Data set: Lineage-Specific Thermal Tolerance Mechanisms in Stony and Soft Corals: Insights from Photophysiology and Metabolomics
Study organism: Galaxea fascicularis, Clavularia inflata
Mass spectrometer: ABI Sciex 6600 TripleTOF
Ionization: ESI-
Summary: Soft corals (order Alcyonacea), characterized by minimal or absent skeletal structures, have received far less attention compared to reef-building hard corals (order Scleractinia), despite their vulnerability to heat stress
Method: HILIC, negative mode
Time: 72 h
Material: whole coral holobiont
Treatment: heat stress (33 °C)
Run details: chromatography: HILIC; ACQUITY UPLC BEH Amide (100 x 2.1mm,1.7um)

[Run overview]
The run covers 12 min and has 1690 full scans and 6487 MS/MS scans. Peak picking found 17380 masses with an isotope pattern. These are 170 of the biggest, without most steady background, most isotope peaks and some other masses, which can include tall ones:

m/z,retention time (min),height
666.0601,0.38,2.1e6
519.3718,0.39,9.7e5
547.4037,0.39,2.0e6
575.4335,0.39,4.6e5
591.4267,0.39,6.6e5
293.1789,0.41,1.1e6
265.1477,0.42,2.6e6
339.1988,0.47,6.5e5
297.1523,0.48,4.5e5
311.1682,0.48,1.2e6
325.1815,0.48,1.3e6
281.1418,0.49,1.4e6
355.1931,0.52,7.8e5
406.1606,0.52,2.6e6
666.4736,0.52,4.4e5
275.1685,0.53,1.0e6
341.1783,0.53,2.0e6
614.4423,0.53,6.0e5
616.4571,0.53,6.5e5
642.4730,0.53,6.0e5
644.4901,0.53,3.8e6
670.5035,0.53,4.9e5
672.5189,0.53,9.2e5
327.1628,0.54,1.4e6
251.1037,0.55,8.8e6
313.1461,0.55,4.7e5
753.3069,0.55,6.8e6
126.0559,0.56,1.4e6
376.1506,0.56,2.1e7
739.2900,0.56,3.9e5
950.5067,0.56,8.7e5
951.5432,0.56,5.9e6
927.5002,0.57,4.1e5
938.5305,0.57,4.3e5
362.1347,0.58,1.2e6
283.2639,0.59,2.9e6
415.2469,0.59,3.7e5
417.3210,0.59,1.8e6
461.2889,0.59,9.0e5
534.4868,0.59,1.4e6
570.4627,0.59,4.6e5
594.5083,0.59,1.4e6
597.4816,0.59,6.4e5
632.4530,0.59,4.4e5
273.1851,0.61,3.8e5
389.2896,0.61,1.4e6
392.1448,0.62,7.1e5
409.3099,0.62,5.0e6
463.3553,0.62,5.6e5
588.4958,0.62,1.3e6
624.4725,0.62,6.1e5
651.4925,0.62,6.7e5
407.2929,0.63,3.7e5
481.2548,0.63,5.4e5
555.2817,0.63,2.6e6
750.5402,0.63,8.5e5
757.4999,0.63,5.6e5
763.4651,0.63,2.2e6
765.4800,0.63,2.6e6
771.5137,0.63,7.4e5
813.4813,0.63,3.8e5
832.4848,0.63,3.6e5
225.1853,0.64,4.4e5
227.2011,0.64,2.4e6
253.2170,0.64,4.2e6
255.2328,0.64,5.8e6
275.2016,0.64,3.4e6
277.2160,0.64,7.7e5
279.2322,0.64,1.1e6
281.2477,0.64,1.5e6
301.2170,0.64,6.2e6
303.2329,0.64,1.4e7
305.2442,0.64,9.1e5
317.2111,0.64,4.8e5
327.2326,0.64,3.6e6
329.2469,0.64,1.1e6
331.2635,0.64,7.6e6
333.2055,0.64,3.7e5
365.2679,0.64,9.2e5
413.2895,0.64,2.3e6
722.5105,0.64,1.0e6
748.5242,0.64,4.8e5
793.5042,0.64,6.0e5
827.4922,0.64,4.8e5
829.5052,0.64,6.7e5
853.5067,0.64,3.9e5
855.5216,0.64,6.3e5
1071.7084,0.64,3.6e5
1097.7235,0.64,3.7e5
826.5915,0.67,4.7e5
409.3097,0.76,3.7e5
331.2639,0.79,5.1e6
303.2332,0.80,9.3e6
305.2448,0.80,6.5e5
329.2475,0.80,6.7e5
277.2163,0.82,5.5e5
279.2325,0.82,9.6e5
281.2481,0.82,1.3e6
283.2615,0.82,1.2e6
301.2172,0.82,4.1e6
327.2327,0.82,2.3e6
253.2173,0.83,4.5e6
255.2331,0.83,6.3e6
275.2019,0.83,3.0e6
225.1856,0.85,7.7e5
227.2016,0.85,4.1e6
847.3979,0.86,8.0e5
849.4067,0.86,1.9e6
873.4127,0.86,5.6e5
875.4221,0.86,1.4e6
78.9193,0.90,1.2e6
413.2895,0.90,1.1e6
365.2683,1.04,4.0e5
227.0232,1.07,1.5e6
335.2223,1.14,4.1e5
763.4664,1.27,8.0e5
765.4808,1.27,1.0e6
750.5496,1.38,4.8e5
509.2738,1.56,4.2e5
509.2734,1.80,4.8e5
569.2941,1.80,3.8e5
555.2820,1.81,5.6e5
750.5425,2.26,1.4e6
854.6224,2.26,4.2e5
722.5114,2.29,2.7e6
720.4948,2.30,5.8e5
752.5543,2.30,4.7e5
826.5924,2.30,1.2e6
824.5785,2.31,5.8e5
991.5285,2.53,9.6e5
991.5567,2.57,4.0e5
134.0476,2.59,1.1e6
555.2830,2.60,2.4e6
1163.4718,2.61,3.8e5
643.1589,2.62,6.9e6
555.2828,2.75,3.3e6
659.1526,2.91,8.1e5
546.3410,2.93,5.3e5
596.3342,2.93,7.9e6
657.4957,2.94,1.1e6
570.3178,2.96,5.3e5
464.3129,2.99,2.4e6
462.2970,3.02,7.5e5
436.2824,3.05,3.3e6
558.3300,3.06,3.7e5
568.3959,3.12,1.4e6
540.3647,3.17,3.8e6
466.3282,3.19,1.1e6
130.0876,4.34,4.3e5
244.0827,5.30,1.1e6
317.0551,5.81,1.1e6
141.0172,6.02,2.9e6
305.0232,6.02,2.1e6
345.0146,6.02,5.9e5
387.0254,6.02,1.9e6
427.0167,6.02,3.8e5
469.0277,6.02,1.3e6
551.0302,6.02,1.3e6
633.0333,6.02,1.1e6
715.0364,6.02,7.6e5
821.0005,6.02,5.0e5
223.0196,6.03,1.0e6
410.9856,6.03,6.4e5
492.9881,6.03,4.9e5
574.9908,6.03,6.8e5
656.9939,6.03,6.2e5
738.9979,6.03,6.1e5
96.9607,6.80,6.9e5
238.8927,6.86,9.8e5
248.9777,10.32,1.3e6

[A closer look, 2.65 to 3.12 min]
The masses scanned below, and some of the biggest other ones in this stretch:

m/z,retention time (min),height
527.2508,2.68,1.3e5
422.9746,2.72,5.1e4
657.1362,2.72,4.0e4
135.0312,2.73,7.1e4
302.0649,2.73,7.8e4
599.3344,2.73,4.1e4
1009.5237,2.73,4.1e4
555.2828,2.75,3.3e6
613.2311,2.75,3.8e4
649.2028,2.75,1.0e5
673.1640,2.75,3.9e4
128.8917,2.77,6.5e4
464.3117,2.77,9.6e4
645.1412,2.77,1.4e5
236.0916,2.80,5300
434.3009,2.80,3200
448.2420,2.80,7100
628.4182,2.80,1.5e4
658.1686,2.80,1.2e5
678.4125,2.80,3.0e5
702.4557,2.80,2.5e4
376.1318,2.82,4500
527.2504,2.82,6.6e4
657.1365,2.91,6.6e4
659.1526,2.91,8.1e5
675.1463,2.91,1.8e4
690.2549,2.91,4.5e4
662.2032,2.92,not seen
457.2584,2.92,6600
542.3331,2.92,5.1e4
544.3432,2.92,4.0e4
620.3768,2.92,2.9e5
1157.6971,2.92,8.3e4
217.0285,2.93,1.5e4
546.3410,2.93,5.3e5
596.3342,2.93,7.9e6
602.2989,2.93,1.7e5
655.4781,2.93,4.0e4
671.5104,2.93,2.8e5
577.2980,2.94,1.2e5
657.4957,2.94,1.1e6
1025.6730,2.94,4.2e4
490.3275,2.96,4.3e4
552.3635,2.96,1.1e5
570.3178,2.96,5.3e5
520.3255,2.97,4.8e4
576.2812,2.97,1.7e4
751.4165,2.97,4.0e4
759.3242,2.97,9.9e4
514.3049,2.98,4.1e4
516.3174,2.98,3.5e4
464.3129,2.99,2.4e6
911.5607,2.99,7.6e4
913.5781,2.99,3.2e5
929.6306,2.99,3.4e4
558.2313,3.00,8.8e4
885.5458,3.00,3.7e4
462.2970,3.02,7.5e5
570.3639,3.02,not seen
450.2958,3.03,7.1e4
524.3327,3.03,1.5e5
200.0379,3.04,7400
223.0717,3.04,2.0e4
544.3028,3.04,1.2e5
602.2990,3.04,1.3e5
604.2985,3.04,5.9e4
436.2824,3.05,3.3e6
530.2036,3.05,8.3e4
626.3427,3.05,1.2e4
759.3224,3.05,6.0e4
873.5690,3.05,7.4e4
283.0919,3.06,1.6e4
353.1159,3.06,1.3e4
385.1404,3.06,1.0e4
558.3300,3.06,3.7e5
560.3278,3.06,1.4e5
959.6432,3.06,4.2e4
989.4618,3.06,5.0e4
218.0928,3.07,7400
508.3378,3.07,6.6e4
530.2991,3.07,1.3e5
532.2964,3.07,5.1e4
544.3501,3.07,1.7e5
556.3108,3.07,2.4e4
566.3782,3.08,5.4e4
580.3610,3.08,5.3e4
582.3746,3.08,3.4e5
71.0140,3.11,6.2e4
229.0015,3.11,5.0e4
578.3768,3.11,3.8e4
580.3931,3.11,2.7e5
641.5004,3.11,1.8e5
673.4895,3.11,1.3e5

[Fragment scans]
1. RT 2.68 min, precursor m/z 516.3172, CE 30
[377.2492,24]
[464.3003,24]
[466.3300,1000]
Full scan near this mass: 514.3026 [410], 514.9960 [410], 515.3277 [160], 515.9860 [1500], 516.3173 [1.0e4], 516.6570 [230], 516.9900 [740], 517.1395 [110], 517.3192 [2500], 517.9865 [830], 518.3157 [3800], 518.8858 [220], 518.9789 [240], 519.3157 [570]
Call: Formula candidates: C24H52ClNO6P- 0.11. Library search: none.

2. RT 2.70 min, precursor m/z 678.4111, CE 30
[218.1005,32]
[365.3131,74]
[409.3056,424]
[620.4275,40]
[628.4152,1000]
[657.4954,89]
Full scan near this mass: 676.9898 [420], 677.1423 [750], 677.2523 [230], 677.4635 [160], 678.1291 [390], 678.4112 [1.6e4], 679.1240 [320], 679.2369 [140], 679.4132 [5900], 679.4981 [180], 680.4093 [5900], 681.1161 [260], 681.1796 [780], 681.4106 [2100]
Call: Tentative composition C38H61ClNO7-.

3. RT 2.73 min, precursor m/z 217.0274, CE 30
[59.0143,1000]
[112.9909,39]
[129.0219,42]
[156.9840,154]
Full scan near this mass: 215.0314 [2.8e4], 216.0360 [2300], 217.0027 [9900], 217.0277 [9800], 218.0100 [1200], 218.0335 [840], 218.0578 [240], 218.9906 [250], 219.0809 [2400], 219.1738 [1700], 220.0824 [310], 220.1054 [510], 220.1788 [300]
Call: Tentative composition C7H9N2O4S-. The spectrum may be mixed.
Assigned peaks:
- 59.0143 C2H3O2-

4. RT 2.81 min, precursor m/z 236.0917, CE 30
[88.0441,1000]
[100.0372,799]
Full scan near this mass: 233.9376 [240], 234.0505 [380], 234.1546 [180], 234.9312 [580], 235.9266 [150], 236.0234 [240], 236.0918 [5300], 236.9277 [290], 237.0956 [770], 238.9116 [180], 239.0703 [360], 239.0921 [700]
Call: Tentative composition C12H14NO4-. This scan alone may not settle the call. Much of the strong signal is not assigned to this ion.

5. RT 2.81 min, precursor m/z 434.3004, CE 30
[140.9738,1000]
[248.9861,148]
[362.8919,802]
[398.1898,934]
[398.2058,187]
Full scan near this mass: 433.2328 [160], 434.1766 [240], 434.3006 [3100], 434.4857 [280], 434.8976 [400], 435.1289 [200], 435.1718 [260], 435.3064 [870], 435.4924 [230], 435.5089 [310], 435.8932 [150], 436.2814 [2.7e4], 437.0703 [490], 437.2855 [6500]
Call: Tentative composition C22H45NO5P-. Another ion of the same compound would help confirm this. Much of the strong signal is not assigned to this ion.

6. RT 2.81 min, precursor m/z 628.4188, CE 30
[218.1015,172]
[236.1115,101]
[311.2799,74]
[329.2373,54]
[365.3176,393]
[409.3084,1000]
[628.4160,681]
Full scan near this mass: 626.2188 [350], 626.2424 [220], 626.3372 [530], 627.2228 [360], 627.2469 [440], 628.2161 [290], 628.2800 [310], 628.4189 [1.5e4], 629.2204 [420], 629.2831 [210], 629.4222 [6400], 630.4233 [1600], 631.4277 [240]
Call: Formula candidates: C30H63NO10P- 0.38; C37H58NO7- 0.21. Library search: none.

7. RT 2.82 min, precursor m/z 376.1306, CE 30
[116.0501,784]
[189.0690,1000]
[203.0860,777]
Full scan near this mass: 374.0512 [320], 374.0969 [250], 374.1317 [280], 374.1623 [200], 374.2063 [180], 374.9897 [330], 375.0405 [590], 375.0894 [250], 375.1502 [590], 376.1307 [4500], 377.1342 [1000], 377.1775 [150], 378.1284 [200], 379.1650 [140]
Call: Tentative composition C21H18N3O4-.
Possible structures for C21H19N3O4 [M-H]- (probability):
- O=C(CN1Cc2ccccc2C1=O)NC(Cc1c[nH]c2ccccc12)C(=O)O (14%)
- Cc1ccc2onc(CC(=O)NC(Cc3c[nH]c4ccccc34)C(=O)O)c2c1 (8%)
- not listed (78%)
Assigned peaks:
- 116.0501 C8H6N-
- 189.0690 C15H9-
- 203.0860 C16H11-

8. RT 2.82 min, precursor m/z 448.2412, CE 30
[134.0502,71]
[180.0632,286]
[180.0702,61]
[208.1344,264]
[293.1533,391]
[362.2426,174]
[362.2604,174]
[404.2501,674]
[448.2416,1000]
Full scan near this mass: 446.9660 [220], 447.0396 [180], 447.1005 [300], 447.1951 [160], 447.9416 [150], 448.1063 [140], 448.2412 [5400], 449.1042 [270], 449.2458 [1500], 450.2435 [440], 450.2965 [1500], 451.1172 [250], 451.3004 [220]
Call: Losses from the precursor: CO2 to 404.2501, C3H2O3 to 362.2426. Formula candidates: C23H34N3O6- 0.11. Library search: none.

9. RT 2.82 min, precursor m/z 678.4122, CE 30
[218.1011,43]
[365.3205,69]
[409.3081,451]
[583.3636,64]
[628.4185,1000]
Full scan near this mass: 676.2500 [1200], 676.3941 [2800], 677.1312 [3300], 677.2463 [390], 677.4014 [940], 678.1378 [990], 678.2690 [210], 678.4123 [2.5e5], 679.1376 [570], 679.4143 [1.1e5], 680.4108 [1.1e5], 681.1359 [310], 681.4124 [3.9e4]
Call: Tentatively CCC=CCC=CCC=CCC=CCC=CCC=CCC=CCCCCCC(=O)OCC(O)COC(OCC[N+](C)(C)C)C(=O)[O-] or a related isomer (C38H61NO7, [M+Cl]-).
Assigned peaks:
- 218.1011 C9H16NO5-
- 365.3205 C27H41-

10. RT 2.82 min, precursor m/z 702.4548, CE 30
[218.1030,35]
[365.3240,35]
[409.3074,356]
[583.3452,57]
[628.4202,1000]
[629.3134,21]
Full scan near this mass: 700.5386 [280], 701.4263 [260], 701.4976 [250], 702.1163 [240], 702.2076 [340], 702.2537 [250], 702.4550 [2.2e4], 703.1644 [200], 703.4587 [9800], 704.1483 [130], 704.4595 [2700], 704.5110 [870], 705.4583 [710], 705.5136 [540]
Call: Elutes with scan 9, and together they fit one molecule, C38H61NO7, as [M+Cl]- there and [M+CH3COO]- here. That would make the ion C40H64NO9-.
Possible structures for C38H61NO7 [M+CH3COO]- (probability):
- CCC=CCC=CCC=CCC=CCC=CCC=CCC=CCCCCCC(=O)OCC(O)COC(OCC[N+](C)(C)C)C(=O)[O-] (30%)
- not listed (70%)
Assigned peaks:
- 409.3074 C28H41O2-
- 628.4202 C37H58NO7- (C3H6O2 lost)

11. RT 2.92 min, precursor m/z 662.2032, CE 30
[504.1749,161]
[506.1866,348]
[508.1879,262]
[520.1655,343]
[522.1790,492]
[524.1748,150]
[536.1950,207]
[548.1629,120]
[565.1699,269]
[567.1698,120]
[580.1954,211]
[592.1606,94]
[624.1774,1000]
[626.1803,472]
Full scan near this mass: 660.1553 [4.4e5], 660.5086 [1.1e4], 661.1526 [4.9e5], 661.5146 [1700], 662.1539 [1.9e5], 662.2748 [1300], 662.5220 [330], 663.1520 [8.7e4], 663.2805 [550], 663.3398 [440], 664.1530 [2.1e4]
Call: Losses from the precursor: 2 H2O to 626.1803. Formula candidates: C31H36NO15- 0.20. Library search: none.

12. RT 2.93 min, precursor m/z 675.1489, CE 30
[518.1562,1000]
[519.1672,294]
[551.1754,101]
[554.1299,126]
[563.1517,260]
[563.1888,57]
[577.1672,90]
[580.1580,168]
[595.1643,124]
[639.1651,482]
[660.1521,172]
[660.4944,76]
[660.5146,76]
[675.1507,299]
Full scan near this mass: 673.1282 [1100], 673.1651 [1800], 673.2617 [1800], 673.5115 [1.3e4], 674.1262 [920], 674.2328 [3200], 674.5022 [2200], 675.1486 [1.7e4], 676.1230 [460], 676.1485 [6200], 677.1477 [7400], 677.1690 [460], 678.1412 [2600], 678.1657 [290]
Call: Formula candidates: C32H32ClO14- 0.10. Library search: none.

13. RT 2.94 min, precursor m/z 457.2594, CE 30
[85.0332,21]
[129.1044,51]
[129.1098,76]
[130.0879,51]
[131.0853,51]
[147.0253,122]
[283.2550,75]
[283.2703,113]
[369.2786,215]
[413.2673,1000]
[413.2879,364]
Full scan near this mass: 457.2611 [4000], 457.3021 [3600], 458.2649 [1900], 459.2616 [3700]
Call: Tentative composition C27H37O6-.
Assigned peaks:
- 131.0853 C10H11-
- 369.2786 C25H37O2- (C2O4 lost)
- 413.2673 C26H37O4- (CO2 lost)

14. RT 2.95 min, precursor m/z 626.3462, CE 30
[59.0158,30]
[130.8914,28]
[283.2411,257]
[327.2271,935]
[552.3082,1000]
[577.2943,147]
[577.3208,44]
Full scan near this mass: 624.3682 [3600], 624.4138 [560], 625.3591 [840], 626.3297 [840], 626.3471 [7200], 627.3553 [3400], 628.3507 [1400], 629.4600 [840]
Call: Probably LPC 22:6, C30H50NO7P, as [M+CH3COO]-. This scan alone may not settle the call.
Assigned peaks:
- 283.2411 C21H31-
- 552.3082 C29H47NO7P- (C3H6O2 lost)
- 577.2943 C31H46O8P-

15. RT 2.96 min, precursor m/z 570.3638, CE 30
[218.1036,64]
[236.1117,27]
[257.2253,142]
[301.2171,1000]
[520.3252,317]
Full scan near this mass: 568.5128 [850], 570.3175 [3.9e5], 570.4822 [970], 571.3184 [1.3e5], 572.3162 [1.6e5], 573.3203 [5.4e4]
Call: Formula candidates: C30H52NO9- 0.44. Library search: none.

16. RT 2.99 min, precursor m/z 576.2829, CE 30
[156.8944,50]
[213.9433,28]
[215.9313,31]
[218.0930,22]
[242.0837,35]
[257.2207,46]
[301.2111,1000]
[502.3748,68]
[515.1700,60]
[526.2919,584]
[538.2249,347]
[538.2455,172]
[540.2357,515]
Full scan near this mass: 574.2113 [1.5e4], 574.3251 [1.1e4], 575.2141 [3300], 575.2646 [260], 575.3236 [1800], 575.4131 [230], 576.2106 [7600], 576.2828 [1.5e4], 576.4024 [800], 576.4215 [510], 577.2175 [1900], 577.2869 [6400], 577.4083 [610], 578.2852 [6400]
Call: Tentative composition C25H46F3NO8P-. Another ion of the same compound would help confirm this.

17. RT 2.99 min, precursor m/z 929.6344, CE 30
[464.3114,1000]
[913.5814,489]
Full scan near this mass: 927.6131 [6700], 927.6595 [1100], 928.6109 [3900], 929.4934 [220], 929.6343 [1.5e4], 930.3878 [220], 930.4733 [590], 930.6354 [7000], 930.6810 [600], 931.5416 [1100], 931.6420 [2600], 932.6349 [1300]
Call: A weak lead: LPE O-18:1, C23H48NO6P, [2M-H]-. Another ion of the same compound would help confirm this.

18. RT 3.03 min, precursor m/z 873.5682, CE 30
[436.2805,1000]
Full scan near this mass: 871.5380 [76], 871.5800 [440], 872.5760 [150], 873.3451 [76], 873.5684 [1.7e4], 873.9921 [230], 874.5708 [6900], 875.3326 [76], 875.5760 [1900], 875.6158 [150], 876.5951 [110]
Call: Ion formula C42H87N2O12P2-; adduct and structure open. Class: Glycerophospholipids. Another ion of the same compound would help confirm this.

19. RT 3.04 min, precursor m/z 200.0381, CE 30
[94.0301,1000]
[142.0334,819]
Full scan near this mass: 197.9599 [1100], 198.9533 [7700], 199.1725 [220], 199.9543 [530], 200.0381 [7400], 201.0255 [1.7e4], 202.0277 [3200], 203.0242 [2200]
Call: Tentative composition C8H10NO3S-. Another ion of the same compound would help confirm this.
Assigned peaks:
- 94.0301 C5H4NO-
- 142.0334 C6H8NOS- (C2H2O2 lost)

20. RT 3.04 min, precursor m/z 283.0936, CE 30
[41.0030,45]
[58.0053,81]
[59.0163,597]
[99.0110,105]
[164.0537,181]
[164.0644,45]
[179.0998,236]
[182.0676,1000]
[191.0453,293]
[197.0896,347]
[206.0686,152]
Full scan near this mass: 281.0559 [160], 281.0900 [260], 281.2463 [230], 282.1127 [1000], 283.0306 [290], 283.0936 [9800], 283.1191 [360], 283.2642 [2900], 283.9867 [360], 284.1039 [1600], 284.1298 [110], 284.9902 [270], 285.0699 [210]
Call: Tentative composition C12H15N2O6-.

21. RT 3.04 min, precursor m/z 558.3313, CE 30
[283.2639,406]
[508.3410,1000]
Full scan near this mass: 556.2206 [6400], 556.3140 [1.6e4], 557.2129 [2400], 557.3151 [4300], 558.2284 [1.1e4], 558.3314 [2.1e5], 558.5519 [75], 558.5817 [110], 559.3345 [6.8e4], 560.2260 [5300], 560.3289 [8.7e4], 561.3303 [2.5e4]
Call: Ion formula C26H54ClNO7P-; adduct and structure open.

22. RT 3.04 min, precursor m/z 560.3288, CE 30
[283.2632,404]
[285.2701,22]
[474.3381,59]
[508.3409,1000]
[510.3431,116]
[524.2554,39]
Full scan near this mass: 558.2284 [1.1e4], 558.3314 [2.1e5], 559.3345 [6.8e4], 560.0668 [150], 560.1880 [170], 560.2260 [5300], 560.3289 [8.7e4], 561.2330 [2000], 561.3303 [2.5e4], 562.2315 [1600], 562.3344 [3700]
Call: Tentative composition C26H54ClNO7P-. The selected precursor is its M+2 isotope peak.

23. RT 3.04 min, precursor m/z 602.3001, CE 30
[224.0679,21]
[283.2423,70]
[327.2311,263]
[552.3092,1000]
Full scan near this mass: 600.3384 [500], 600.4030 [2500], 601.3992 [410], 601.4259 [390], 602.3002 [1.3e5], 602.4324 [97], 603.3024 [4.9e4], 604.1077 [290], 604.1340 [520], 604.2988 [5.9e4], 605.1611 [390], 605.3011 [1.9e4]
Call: Comes out with scan 14, and the two masses fit one molecule, C30H50NO7P, as [M+CH3COO]- there and [M+Cl]- here. So this ion is probably C30H50ClNO7P-.

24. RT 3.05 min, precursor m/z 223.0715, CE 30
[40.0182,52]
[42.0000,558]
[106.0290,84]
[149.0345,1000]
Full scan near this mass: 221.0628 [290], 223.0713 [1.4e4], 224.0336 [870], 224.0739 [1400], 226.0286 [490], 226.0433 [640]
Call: Tentative composition C10H11N2O4-.
Assigned peaks:
- 40.0182 C2H2N-
- 42.0000 CNO-
- 106.0290 C6H4NO-
- 149.0345 C7H5N2O2- (C3H6O2 lost)

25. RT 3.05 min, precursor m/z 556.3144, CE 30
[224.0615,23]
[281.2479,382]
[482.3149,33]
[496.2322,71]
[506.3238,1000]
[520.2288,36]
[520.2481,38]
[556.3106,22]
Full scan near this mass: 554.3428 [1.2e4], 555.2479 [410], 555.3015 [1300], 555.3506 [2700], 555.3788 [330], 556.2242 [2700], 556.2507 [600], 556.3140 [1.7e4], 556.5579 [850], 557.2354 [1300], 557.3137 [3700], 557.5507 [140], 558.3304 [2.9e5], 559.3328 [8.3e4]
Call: A weak lead: LPC 18:1, C26H52NO7P, [M+Cl]-. This scan alone may not settle the call.
Assigned peaks:
- 281.2479 C18H33O2-
- 556.3106 C26H52ClNO7P- precursor

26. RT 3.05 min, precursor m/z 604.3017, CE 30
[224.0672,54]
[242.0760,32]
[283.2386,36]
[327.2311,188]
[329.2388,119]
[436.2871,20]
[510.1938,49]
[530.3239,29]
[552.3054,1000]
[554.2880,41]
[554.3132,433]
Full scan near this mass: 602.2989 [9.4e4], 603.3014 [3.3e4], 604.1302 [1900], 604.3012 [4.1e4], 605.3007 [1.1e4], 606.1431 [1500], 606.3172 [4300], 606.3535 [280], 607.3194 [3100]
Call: Tentative composition C30H50ClNO7P-. The selected precursor is its M+2 isotope peak.

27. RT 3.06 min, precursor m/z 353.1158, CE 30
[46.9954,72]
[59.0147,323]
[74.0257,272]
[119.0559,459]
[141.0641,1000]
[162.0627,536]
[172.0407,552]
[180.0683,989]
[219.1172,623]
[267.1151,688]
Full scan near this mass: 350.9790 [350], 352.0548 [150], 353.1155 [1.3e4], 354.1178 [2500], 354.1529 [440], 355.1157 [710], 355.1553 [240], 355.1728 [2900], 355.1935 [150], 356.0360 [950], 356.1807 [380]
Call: Tentative composition C16H21N2O5S-.
Assigned peaks:
- 46.9954 CH3S-
- 59.0147 C2H3O2-
- 74.0257 C2H4NO2-
- 172.0407 C10H6NO2-

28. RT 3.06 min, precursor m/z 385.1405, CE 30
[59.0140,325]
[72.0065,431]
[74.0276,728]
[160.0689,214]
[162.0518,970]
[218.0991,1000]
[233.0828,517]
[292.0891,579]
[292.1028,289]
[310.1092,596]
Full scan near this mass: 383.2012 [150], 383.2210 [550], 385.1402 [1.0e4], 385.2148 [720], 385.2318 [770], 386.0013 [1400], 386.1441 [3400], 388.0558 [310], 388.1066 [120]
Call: Losses from the precursor: C2H5NO2 to 310.1092. Small ions: 59.0140 C2H3O2-. No formula scored well. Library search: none.

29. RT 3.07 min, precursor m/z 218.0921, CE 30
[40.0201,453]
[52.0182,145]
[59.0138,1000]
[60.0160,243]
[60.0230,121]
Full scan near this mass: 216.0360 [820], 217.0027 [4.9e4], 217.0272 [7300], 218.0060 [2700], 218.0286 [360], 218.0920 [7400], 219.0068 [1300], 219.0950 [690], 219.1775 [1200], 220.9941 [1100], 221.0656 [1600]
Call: Formula candidates: C11H12N3O2- 0.90; C9H17NO3P- 0.09. Top candidate: [M-H]- of C11H13N3O2. Under C11H12N3O2-: assigned ions: 59.0138 C2H3O2-, 52.0182 C3H2N-, 40.0201 C2H2N-. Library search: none.

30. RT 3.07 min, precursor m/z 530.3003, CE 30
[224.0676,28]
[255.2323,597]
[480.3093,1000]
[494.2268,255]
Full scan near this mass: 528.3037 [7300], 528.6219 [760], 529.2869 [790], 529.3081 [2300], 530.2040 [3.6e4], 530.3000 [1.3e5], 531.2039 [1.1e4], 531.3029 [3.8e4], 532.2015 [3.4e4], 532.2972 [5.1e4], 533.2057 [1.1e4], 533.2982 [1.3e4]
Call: Ion formula C24H50ClNO7P-; adduct and structure open.

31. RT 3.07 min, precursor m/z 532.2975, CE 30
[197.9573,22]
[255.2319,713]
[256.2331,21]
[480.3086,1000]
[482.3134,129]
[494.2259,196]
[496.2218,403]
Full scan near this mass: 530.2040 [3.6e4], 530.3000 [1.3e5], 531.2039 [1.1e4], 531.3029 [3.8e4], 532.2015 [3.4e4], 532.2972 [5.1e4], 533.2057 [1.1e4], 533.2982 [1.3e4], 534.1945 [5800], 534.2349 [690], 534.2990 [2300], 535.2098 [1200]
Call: Probably LPC 16:0, C24H50NO7P, as [M+Cl]-. The selected precursor is its M+2 isotope peak.

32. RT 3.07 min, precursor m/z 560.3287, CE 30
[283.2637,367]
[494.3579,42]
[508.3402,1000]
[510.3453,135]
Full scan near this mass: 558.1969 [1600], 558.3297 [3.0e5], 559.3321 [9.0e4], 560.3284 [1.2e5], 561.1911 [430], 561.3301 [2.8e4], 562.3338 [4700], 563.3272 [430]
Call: Tentative composition C26H54ClNO7P-. The selected precursor is its M+2 isotope peak.

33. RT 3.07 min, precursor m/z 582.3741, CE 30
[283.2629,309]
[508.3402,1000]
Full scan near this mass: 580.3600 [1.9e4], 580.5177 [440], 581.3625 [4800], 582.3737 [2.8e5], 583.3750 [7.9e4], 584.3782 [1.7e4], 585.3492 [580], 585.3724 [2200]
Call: Probably LPC 18:0, C26H54NO7P, as [M+CH3COO]-.
Assigned peaks:
- 283.2629 C18H35O2-
- 508.3402 C25H51NO7P- (C3H6O2 lost)

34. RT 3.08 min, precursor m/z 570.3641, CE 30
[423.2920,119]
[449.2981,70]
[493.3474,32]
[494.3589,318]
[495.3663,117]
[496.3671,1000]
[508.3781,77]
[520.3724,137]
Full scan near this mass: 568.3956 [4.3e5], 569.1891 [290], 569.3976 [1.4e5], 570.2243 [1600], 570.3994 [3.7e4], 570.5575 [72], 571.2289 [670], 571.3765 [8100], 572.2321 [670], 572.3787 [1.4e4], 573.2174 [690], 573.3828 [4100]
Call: Tentative composition C27H55NO9P-. The selected precursor is its M+2 isotope peak.

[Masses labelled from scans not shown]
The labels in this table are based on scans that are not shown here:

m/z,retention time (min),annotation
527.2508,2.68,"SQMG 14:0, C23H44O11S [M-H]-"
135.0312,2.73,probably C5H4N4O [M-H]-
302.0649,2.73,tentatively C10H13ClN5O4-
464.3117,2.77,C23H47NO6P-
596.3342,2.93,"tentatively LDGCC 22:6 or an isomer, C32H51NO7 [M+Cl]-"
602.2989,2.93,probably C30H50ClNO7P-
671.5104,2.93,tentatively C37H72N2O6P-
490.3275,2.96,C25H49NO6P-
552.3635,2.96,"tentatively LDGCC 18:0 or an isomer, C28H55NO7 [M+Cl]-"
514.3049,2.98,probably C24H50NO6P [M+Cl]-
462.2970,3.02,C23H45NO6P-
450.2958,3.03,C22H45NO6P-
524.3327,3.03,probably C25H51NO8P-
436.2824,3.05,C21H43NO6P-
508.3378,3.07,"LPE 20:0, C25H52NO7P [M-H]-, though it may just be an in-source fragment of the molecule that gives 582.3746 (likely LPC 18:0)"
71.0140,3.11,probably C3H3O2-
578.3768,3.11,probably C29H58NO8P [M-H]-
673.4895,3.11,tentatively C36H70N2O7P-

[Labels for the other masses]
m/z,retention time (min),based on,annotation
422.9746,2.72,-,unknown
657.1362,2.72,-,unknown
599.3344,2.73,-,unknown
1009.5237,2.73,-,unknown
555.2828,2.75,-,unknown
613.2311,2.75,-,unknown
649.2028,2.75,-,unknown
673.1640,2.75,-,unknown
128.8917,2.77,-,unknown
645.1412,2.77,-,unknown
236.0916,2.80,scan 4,tentatively C12H14NO4- (the spectrum may be mixed)
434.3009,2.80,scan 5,tentatively C22H45NO5P- (the spectrum may be mixed)
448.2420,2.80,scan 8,unknown
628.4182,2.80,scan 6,unknown
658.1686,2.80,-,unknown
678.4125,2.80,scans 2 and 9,"tentatively CCC=CCC=CCC=CCC=CCC=CCC=CCC=CCCCCCC(=O)OCC(O)COC(OCC[N+](C)(C)C)C(=O)[O-] or an isomer, C38H61NO7 [M+Cl]-"
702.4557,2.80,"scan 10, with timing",probably [M+CH3COO]- of the molecule that gives 678.4125 (C38H61NO7)
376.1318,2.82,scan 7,tentatively C21H18N3O4-
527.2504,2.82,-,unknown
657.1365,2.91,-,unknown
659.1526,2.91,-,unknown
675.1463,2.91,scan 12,unknown
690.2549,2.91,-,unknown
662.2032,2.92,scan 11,unknown
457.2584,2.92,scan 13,tentatively C27H37O6-
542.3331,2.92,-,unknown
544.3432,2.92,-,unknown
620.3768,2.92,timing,probably [M+CH3COO]- of the molecule that gives 596.3342 (tentatively LDGCC 22:6 or an isomer)
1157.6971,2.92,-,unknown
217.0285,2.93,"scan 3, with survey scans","probably an isotope peak of 215.0318, and not the ion that its scan alone suggests"
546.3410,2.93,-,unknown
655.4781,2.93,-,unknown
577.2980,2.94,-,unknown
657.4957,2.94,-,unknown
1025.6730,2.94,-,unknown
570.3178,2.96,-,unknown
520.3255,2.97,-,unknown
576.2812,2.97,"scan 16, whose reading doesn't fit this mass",unknown
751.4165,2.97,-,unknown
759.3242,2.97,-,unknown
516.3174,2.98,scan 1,unknown
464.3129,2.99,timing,probably [M-H]- of the molecule that gives 929.6306 (tentatively LPE O-18:1)
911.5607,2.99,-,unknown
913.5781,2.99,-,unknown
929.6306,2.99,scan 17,"tentatively LPE O-18:1, C23H48NO6P [2M-H]-"
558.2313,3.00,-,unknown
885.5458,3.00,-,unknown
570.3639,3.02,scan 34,"perhaps an isotope peak of C27H55NO9P- (not in the survey scan, so doubtful)"
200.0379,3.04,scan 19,tentatively C8H10NO3S-
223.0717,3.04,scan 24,tentatively C10H11N2O4-
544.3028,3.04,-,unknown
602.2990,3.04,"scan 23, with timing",probably [M+Cl]- of the molecule that gives 626.3427 (likely LPC 22:6)
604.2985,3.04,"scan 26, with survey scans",probably an isotope peak of 602.2990
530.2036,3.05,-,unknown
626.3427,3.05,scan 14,"likely LPC 22:6, C30H50NO7P [M+CH3COO]-"
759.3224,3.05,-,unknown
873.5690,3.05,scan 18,probably C42H87N2O12P2-
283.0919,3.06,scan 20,tentatively C12H15N2O6-
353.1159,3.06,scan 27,tentatively C16H21N2O5S-
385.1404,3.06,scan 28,unknown
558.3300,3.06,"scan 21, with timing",probably [M+Cl]- of the molecule that gives 582.3746 (likely LPC 18:0)
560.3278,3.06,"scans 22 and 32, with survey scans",probably an isotope peak of 558.3300
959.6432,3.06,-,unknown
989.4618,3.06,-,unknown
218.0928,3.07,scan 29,unknown
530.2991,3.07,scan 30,probably C24H50ClNO7P-
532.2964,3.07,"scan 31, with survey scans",probably an isotope peak of 530.2991
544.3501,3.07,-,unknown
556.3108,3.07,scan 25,"tentatively LPC 18:1, C26H52NO7P [M+Cl]-"
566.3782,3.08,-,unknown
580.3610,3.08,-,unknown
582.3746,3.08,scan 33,"likely LPC 18:0, C26H54NO7P [M+CH3COO]-"
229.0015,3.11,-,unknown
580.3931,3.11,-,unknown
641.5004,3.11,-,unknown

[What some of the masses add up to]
- At 2.80 min, 2 masses probably come from one molecule, tentatively CCC=CCC=CCC=CCC=CCC=CCC=CCC=CCCCCCC(=O)OCC(O)COC(OCC[N+](C)(C)C)C(=O)[O-] or an isomer (C38H61NO7): 678.4125 [M+Cl]- and 702.4557 [M+CH3COO]-.
- At 2.93 min, 2 masses probably come from one molecule, tentatively LDGCC 22:6 or an isomer (C32H51NO7): 596.3342 [M+Cl]- and 620.3768 [M+CH3COO]-.
- At 2.99 min, 2 masses probably come from one molecule, tentatively LPE O-18:1 (C23H48NO6P): 929.6306 [2M-H]- and 464.3129 [M-H]-.
- At 3.05 min, 2 masses probably come from one molecule, likely LPC 22:6 (C30H50NO7P): 626.3427 [M+CH3COO]- and 602.2990 [M+Cl]-.
- At 3.08 min, 2 masses probably come from one molecule, likely LPC 18:0 (C26H54NO7P): 582.3746 [M+CH3COO]- and 558.3300 [M+Cl]-.